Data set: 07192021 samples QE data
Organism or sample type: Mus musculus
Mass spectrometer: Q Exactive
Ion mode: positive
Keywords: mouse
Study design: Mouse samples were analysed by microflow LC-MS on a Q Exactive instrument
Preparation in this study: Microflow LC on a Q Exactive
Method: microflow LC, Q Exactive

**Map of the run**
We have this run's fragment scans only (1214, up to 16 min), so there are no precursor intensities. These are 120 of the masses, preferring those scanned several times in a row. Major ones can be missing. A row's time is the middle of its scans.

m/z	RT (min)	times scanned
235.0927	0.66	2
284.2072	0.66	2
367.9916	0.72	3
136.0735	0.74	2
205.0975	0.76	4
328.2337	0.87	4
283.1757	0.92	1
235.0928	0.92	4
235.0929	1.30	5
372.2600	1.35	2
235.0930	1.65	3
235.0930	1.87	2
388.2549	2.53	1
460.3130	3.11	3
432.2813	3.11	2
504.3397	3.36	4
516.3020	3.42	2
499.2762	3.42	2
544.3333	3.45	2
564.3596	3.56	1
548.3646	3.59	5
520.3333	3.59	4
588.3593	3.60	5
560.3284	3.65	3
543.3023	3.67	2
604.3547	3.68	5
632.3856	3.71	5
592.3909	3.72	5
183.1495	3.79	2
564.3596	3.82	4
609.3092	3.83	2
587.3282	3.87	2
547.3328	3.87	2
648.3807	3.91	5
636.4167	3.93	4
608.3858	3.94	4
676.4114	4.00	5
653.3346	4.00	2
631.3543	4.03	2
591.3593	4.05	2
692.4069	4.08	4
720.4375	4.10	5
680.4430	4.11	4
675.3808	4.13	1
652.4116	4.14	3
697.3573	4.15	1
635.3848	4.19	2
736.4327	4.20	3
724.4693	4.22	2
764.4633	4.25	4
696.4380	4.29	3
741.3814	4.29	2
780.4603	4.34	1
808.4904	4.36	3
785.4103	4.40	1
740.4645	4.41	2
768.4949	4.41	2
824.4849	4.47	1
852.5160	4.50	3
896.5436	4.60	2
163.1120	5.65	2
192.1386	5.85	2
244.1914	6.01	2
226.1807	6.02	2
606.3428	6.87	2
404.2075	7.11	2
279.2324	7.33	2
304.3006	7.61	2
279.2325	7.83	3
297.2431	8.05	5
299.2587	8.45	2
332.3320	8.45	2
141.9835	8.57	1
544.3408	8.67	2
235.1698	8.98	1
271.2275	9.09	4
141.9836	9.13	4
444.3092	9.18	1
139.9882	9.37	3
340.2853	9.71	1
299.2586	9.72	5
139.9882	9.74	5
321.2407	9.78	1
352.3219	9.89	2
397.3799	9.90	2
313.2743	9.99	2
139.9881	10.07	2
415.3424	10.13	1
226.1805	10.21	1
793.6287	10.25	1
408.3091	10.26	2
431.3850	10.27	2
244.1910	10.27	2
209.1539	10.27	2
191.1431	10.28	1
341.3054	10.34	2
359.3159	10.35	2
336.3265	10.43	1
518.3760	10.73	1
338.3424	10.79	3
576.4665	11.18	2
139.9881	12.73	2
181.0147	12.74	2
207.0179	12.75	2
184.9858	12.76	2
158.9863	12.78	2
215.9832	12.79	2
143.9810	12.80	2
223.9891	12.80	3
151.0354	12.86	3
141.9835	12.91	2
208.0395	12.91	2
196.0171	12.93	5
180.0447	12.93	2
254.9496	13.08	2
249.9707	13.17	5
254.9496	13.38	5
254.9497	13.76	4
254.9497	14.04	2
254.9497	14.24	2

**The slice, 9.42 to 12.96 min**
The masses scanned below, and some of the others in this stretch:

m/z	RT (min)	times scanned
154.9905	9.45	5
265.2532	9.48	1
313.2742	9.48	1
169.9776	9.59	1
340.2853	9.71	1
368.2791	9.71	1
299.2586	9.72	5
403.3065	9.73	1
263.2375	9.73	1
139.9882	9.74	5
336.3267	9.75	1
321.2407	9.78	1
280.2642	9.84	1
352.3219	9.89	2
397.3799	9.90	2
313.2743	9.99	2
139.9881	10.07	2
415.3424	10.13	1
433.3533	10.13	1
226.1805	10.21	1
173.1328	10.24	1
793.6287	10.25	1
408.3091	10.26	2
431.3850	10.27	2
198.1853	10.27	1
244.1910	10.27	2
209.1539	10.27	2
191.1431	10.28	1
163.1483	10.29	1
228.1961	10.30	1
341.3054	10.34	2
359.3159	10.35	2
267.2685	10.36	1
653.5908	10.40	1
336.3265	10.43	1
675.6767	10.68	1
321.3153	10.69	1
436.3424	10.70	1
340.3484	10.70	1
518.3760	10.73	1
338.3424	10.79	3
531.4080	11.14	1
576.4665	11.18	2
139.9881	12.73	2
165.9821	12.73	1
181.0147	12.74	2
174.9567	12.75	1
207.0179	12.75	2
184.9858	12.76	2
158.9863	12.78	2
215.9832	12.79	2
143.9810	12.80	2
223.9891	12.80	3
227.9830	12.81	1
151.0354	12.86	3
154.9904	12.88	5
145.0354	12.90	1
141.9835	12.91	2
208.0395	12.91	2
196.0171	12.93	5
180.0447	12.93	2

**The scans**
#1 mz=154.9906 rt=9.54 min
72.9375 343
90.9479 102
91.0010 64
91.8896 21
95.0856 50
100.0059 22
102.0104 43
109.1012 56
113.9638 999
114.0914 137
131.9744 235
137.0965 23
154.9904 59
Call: Likely iron adduct ion: FeC4H7N2O+.

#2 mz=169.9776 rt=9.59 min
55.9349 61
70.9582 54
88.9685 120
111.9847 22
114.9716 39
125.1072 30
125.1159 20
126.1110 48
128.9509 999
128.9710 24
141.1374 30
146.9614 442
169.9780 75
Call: Likely inorganic or metal-containing ion.

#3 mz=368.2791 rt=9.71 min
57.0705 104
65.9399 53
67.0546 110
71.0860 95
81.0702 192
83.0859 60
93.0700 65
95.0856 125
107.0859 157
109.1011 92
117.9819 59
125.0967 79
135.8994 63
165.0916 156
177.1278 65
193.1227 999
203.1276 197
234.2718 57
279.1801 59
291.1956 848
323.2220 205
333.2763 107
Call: Tentative composition C21H38NO4+.
Peak formulas, by exact mass: 323.2220 = C19H31O4+ | 291.1956 = C18H27O3+ | 203.1276 = C10H19O4+ | 193.1227 = C12H17O2+ | 177.1278 = C12H17O+ | 165.0916 = C10H13O2+ | 125.0967 = C8H13O+ | 109.1011 = C8H13+ | 107.0859 = C8H11+ | 95.0856 = C7H11+ | 93.0700 = C7H9+ | 83.0859 = C6H11+ | 81.0702 = C6H9+ | 71.0860 = C5H11+ | 67.0546 = C5H7+ | 57.0705 = C4H9+

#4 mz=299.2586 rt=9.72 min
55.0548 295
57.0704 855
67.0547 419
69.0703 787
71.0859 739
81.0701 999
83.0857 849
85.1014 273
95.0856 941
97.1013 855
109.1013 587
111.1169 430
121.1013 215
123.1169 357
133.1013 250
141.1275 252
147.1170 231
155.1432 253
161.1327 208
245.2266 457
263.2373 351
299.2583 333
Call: Ion C18H35O3+, likely [M+H]+ of C18H34O3; structure open. Likely class: Fatty Acyls.
Peak formulas, by exact mass: 299.2583 = C18H35O3+ precursor | 263.2373 = C18H31O+ | 245.2266 = C18H29+ | 161.1327 = C12H17+ | 155.1432 = C10H19O+ | 147.1170 = C11H15+ | 141.1275 = C9H17O+ | 133.1013 = C10H13+ | 123.1169 = C9H15+ | 121.1013 = C9H13+ | 111.1169 = C8H15+ | 109.1013 = C8H13+ | 97.1013 = C7H13+ | 95.0856 = C7H11+ | 85.1014 = C6H13+ | 83.0857 = C6H11+ | 81.0701 = C6H9+ | 71.0859 = C5H11+ | 69.0703 = C5H9+ | 67.0547 = C5H7+ | 57.0704 = C4H9+ | 55.0548 = C4H7+

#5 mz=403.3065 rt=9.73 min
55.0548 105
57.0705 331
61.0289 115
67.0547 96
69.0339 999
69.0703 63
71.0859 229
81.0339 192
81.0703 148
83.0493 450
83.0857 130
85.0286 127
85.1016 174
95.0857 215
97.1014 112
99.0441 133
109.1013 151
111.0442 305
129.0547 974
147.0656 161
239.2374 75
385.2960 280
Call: Tentatively Span 40, CCCCCCCCCCCCCCCC(=O)OCC(O)C1OCC(O)C1O or a related isomer (C22H42O6, [M+H]+). Likely class: Fatty Acyls.
Peak formulas, by exact mass: 385.2960 = C22H41O5+ | 239.2374 = C16H31O+ | 147.0656 = C6H11O4+ | 129.0547 = C6H9O3+ | 111.0442 = C6H7O2+ | 109.1013 = C8H13+ | 99.0441 = C5H7O2+ | 97.1014 = C7H13+ | 95.0857 = C7H11+ | 85.1016 = C6H13+ | 85.0286 = C4H5O2+ | 83.0857 = C6H11+ | 83.0493 = C5H7O+ | 81.0703 = C6H9+ | 81.0339 = C5H5O+ | 71.0859 = C5H11+ | 69.0703 = C5H9+ | 69.0339 = C4H5O+ | 67.0547 = C5H7+ | 61.0289 = C2H5O2+ | 57.0705 = C4H9+ | 55.0548 = C4H7+

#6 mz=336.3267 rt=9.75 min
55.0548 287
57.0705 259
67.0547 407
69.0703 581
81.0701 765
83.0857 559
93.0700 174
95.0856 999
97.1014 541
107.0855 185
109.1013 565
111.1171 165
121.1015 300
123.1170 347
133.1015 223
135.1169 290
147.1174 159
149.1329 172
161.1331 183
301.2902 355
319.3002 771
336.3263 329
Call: Tentatively the lipid FA 22:2 amide (C22H41NO, [M+H]+).
Peak formulas, by exact mass: 336.3263 = C22H42NO+ precursor | 319.3002 = C22H39O+ | 301.2902 = C22H37+ | 161.1331 = C12H17+ | 149.1329 = C11H17+ | 147.1174 = C11H15+ | 135.1169 = C10H15+ | 133.1015 = C10H13+ | 123.1170 = C9H15+ | 121.1015 = C9H13+ | 111.1171 = C8H15+ | 109.1013 = C8H13+ | 107.0855 = C8H11+ | 97.1014 = C7H13+ | 95.0856 = C7H11+ | 93.0700 = C7H9+ | 83.0857 = C6H11+ | 81.0701 = C6H9+ | 69.0703 = C5H9+ | 67.0547 = C5H7+ | 57.0705 = C4H9+ | 55.0548 = C4H7+

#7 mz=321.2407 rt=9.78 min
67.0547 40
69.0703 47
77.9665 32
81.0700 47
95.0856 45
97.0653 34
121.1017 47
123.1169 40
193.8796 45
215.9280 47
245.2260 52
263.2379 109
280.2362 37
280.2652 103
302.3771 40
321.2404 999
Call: Comes out with scan 4, and together they fit one molecule, C18H34O3, as [M+H]+ there and [M+Na]+ here. The ion is then C18H34NaO3+.
Peak formulas, by exact mass: 321.2404 = C18H34NaO3+ precursor | 263.2379 = C18H31O+ | 245.2260 = C18H29+ | 123.1169 = C9H15+ | 121.1017 = C9H13+ | 97.0653 = C6H9O+ | 95.0856 = C7H11+ | 81.0700 = C6H9+ | 69.0703 = C5H9+ | 67.0547 = C5H7+

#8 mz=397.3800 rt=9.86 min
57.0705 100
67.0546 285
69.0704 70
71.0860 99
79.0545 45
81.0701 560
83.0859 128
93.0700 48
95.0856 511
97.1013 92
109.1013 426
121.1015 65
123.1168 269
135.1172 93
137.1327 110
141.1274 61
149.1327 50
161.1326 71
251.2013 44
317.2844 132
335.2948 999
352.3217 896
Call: Tentative composition C24H49N2O2+. This ion alone may not settle the call.
Peak formulas, by exact mass: 352.3217 = C22H42NO2+ | 161.1326 = C12H17+ | 149.1327 = C11H17+ | 141.1274 = C9H17O+ | 137.1327 = C10H17+ | 135.1172 = C10H15+ | 123.1168 = C9H15+ | 121.1015 = C9H13+ | 109.1013 = C8H13+ | 97.1013 = C7H13+ | 95.0856 = C7H11+ | 93.0700 = C7H9+ | 83.0859 = C6H11+ | 81.0701 = C6H9+ | 79.0545 = C6H7+ | 71.0860 = C5H11+ | 69.0704 = C5H9+ | 67.0546 = C5H7+ | 57.0705 = C4H9+

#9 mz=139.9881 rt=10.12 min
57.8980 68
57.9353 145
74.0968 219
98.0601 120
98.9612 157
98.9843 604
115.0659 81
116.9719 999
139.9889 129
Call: Likely inorganic or metal-containing ion.

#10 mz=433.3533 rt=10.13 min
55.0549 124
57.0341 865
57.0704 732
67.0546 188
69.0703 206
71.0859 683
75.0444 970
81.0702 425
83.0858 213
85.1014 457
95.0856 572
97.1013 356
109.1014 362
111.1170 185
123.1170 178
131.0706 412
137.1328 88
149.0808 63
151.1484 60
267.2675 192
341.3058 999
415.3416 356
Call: Tentatively 3-(2,3-Dihydroxypropoxy)-2-hydroxypropyl stearate, CCCCCCCCCCCCCCCCCC(=O)OCC(O)COCC(O)CO or a related isomer (C24H48O6, [M+H]+). Likely class: Glycerolipids.
Peak formulas, by exact mass: 415.3416 = C24H47O5+ | 341.3058 = C21H41O3+ | 151.1484 = C11H19+ | 149.0808 = C6H13O4+ | 137.1328 = C10H17+ | 131.0706 = C6H11O3+ | 123.1170 = C9H15+ | 111.1170 = C8H15+ | 109.1014 = C8H13+ | 97.1013 = C7H13+ | 95.0856 = C7H11+ | 85.1014 = C6H13+ | 83.0858 = C6H11+ | 81.0702 = C6H9+ | 75.0444 = C3H7O2+ | 71.0859 = C5H11+ | 69.0703 = C5H9+ | 67.0546 = C5H7+ | 57.0704 = C4H9+ | 57.0341 = C3H5O+ | 55.0549 = C4H7+

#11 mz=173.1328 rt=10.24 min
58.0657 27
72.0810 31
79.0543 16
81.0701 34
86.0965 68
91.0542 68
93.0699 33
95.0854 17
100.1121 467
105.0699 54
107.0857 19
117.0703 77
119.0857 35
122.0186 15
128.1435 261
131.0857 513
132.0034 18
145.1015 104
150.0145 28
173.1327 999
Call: Losses from the precursor: C2H4 to 145.1015, C3H6 to 131.0857, C4H8 to 117.0703, C5H8 to 105.0699.

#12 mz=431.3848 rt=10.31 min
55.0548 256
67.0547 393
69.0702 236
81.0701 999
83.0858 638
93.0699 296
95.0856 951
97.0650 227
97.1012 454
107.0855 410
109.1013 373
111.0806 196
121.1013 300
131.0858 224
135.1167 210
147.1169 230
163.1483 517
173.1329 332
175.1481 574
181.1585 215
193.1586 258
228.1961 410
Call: Tentative formulas, best first: C24H51N2O4+, score 0.69. Assuming C24H51N2O4+: peaks explained: 228.1961 C13H26NO2+, 193.1586 C13H21O+, 181.1585 C12H21O+, 175.1481 C13H19+, 173.1329 C13H17+, 163.1483 C12H19+, 147.1169 C11H15+, 135.1167 C10H15+, 131.0858 C10H11+, 121.1013 C9H13+, 111.0806 C7H11O+, 109.1013 C8H13+, 107.0855 C8H11+, 97.1012 C7H13+, 97.0650 C6H9O+, 95.0856 C7H11+, 93.0699 C7H9+, 83.0858 C6H11+, 81.0701 C6H9+, 69.0702 C5H9+, 67.0547 C5H7+, 55.0548 C4H7+.

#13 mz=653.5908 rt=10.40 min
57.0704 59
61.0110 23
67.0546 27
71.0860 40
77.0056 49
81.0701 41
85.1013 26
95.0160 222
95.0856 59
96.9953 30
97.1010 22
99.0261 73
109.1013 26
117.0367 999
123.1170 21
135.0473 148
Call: Tentative formulas, best first: C41H81O3S+, score 0.27.

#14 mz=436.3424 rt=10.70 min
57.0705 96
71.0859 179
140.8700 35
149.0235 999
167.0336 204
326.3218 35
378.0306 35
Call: Ion C26H46NO4+, likely [M+NH4]+ of C26H42O4; structure open. Likely class: Benzene and substituted derivatives.
Peak formulas, by exact mass: 167.0336 = C8H7O4+ | 149.0235 = C8H5O3+ | 71.0859 = C5H11+ | 57.0705 = C4H9+
Ranked candidates for C26H42O4 [M+NH4]+: Dinonyl phthalate, CCCCCCCCCOC(=O)c1ccccc1C(=O)OCCCCCCCCC: 11% | Octyl decyl phthalate, CCCCCCCCCCOC(=O)c1ccccc1C(=O)OCCCCCCCC: 5% | 1-O-heptyl 2-O-undecyl benzene-1,2-dicarboxylate, CCCCCCCCCCCOC(=O)c1ccccc1C(=O)OCCCCCCC: 4% | bis(2-ethylheptyl) benzene-1,2-dicarboxylate, CCCCCC(CC)COC(=O)c1ccccc1C(=O)OCC(CC)CCCCC: 3% | not listed: 77%

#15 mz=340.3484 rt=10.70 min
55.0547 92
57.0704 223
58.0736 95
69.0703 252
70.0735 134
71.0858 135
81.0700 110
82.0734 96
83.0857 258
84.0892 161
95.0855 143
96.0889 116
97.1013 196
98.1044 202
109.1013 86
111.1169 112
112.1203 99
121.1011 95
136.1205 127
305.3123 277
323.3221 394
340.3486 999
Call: Losses from the precursor: NH3 to 323.3221.

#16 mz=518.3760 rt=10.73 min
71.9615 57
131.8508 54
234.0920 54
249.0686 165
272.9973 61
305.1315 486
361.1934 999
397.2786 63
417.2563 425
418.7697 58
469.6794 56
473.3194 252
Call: Tentative formulas, best first: C31H53NO3P+, score 0.11.

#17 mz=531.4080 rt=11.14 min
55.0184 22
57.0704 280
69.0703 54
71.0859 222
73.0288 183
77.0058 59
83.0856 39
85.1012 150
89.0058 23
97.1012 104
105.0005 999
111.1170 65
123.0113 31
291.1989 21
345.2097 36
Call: Likely CCCCCCCCCCCCOC(=O)CCSCCC(=O)OCCCCCCC(O)CCCCC or a close isomer (C30H58O5S, [M+H]+). Likely class: Carboxylic acids and derivatives.
Peak formulas, by exact mass: 111.1170 = C8H15+ | 105.0005 = C3H5O2S+ | 97.1012 = C7H13+ | 85.1012 = C6H13+ | 77.0058 = C2H5OS+ | 73.0288 = C3H5O2+ | 71.0859 = C5H11+ | 69.0703 = C5H9+ | 57.0704 = C4H9+

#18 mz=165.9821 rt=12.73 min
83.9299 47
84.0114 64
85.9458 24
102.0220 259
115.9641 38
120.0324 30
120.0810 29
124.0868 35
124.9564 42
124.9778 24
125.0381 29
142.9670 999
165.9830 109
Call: Likely inorganic or metal-containing ion.

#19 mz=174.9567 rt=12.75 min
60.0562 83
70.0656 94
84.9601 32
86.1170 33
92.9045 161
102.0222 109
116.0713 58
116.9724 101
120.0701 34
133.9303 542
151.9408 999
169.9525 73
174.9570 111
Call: Likely inorganic or metal-containing ion.

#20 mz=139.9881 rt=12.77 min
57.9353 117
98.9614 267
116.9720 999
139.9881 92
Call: Likely nickel adduct ion: NiC4H6N2+.

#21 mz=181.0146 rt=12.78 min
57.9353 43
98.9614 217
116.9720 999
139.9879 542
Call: Likely inorganic or metal-containing ion.

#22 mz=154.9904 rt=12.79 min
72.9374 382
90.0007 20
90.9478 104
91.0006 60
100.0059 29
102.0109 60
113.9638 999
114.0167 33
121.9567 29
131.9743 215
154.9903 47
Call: Likely inorganic or metal-containing ion.

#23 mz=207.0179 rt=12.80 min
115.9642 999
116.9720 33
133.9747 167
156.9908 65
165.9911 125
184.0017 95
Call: Likely inorganic or metal-containing ion.

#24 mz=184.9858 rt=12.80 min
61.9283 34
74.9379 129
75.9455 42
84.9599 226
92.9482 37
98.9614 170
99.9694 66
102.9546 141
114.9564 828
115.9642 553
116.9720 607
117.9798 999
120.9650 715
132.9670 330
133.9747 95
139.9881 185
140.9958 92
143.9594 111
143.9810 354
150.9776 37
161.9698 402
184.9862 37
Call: Likely inorganic or metal-containing ion.

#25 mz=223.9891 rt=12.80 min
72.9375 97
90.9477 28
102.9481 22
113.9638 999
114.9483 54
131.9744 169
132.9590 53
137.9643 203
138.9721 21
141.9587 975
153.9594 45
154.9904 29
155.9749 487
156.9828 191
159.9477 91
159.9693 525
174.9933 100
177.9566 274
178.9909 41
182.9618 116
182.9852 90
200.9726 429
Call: Likely inorganic or metal-containing ion.

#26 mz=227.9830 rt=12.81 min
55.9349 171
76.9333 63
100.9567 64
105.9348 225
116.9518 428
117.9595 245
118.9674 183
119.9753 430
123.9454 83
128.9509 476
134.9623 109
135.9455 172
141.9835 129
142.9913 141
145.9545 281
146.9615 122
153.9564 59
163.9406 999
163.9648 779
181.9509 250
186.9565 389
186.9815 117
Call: Likely inorganic or metal-containing ion.

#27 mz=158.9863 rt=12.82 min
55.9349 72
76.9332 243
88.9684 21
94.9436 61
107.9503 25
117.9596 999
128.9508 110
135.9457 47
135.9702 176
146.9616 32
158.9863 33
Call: Likely inorganic or metal-containing ion.

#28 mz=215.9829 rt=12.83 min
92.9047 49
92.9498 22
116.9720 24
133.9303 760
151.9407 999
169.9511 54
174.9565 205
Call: Likely inorganic or metal-containing ion.

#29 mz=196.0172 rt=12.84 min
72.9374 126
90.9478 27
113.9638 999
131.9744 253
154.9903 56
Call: Likely inorganic or metal-containing ion.

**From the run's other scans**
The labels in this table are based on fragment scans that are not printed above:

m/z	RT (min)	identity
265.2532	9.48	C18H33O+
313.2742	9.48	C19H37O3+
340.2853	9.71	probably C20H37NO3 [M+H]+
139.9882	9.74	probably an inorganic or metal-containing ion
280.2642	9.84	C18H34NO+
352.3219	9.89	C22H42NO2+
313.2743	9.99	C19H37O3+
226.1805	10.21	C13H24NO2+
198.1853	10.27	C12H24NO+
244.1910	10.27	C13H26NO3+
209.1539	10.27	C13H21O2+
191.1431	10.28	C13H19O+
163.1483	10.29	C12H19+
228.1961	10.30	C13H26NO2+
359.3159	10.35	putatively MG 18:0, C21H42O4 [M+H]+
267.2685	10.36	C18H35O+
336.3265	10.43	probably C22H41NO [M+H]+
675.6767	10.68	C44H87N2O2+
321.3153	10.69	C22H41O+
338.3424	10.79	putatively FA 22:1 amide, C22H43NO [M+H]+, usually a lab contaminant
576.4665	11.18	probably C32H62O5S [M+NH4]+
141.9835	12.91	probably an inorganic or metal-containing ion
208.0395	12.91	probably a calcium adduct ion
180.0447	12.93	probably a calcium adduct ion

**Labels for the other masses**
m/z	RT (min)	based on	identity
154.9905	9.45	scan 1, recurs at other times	probably an iron adduct ion (perhaps background, or a peak's tail)
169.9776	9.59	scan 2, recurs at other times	probably an inorganic or metal-containing ion (perhaps background, or a peak's tail)
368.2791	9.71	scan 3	tentatively C21H38NO4+
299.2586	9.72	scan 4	probably C18H34O3 [M+H]+
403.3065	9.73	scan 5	tentatively Span 40 or an isomer, C22H42O6 [M+H]+, usually a lab contaminant
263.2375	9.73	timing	probably [M+H-2H2O]+ of the molecule that gives 299.2586 (C18H34O3)
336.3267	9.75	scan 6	tentatively FA 22:2 amide, C22H41NO [M+H]+, usually a lab contaminant
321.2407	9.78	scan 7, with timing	probably [M+Na]+ of the molecule that gives 299.2586 (C18H34O3)
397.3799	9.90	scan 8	tentatively C24H49N2O2+
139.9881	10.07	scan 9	probably an inorganic or metal-containing ion
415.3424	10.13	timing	probably [M+H-H2O]+ of the molecule that gives 433.3533 (C24H48O6), usually a lab contaminant
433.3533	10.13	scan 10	tentatively 3-(2,3-Dihydroxypropoxy)-2-hydroxypropyl stearate or an isomer, C24H48O6 [M+H]+, usually a lab contaminant
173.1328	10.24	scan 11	unknown
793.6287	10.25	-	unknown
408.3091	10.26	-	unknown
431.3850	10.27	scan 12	unknown
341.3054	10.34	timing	probably [M+H-H2O]+ of the molecule that gives 359.3159 (putatively MG 18:0)
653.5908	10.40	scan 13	unknown
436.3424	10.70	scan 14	probably C26H42O4 [M+NH4]+
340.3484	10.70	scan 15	unknown
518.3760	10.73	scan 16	unknown
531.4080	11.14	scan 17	likely CCCCCCCCCCCCOC(=O)CCSCCC(=O)OCCCCCCC(O)CCCCC or an isomer, C30H58O5S [M+H]+, usually a lab contaminant
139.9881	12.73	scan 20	probably a nickel adduct ion
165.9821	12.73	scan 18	probably an inorganic or metal-containing ion
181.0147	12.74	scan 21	probably an inorganic or metal-containing ion
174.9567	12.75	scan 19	probably an inorganic or metal-containing ion
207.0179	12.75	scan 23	probably an inorganic or metal-containing ion
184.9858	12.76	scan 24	probably an inorganic or metal-containing ion
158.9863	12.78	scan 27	probably an inorganic or metal-containing ion
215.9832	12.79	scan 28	probably an inorganic or metal-containing ion
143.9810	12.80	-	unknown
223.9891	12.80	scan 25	probably an inorganic or metal-containing ion
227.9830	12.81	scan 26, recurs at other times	probably an inorganic or metal-containing ion (perhaps background, or a peak's tail)
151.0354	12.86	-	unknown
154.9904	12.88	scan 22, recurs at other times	probably an inorganic or metal-containing ion (perhaps background, or a peak's tail)
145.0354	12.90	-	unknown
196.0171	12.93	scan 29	probably an inorganic or metal-containing ion

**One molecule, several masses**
- At 9.72 min, 3 masses probably come from one molecule, C18H34O3: 299.2586 [M+H]+, 321.2407 [M+Na]+ and 263.2375 [M+H-2H2O]+.
- At 10.13 min, 2 masses probably come from one molecule, tentatively 3-(2,3-Dihydroxypropoxy)-2-hydroxypropyl stearate or an isomer (C24H48O6), usually a lab contaminant: 433.3533 [M+H]+ and 415.3424 [M+H-H2O]+.
- At 10.35 min, 2 masses probably come from one molecule, putatively MG 18:0 (C21H42O4): 359.3159 [M+H]+ and 341.3054 [M+H-H2O]+.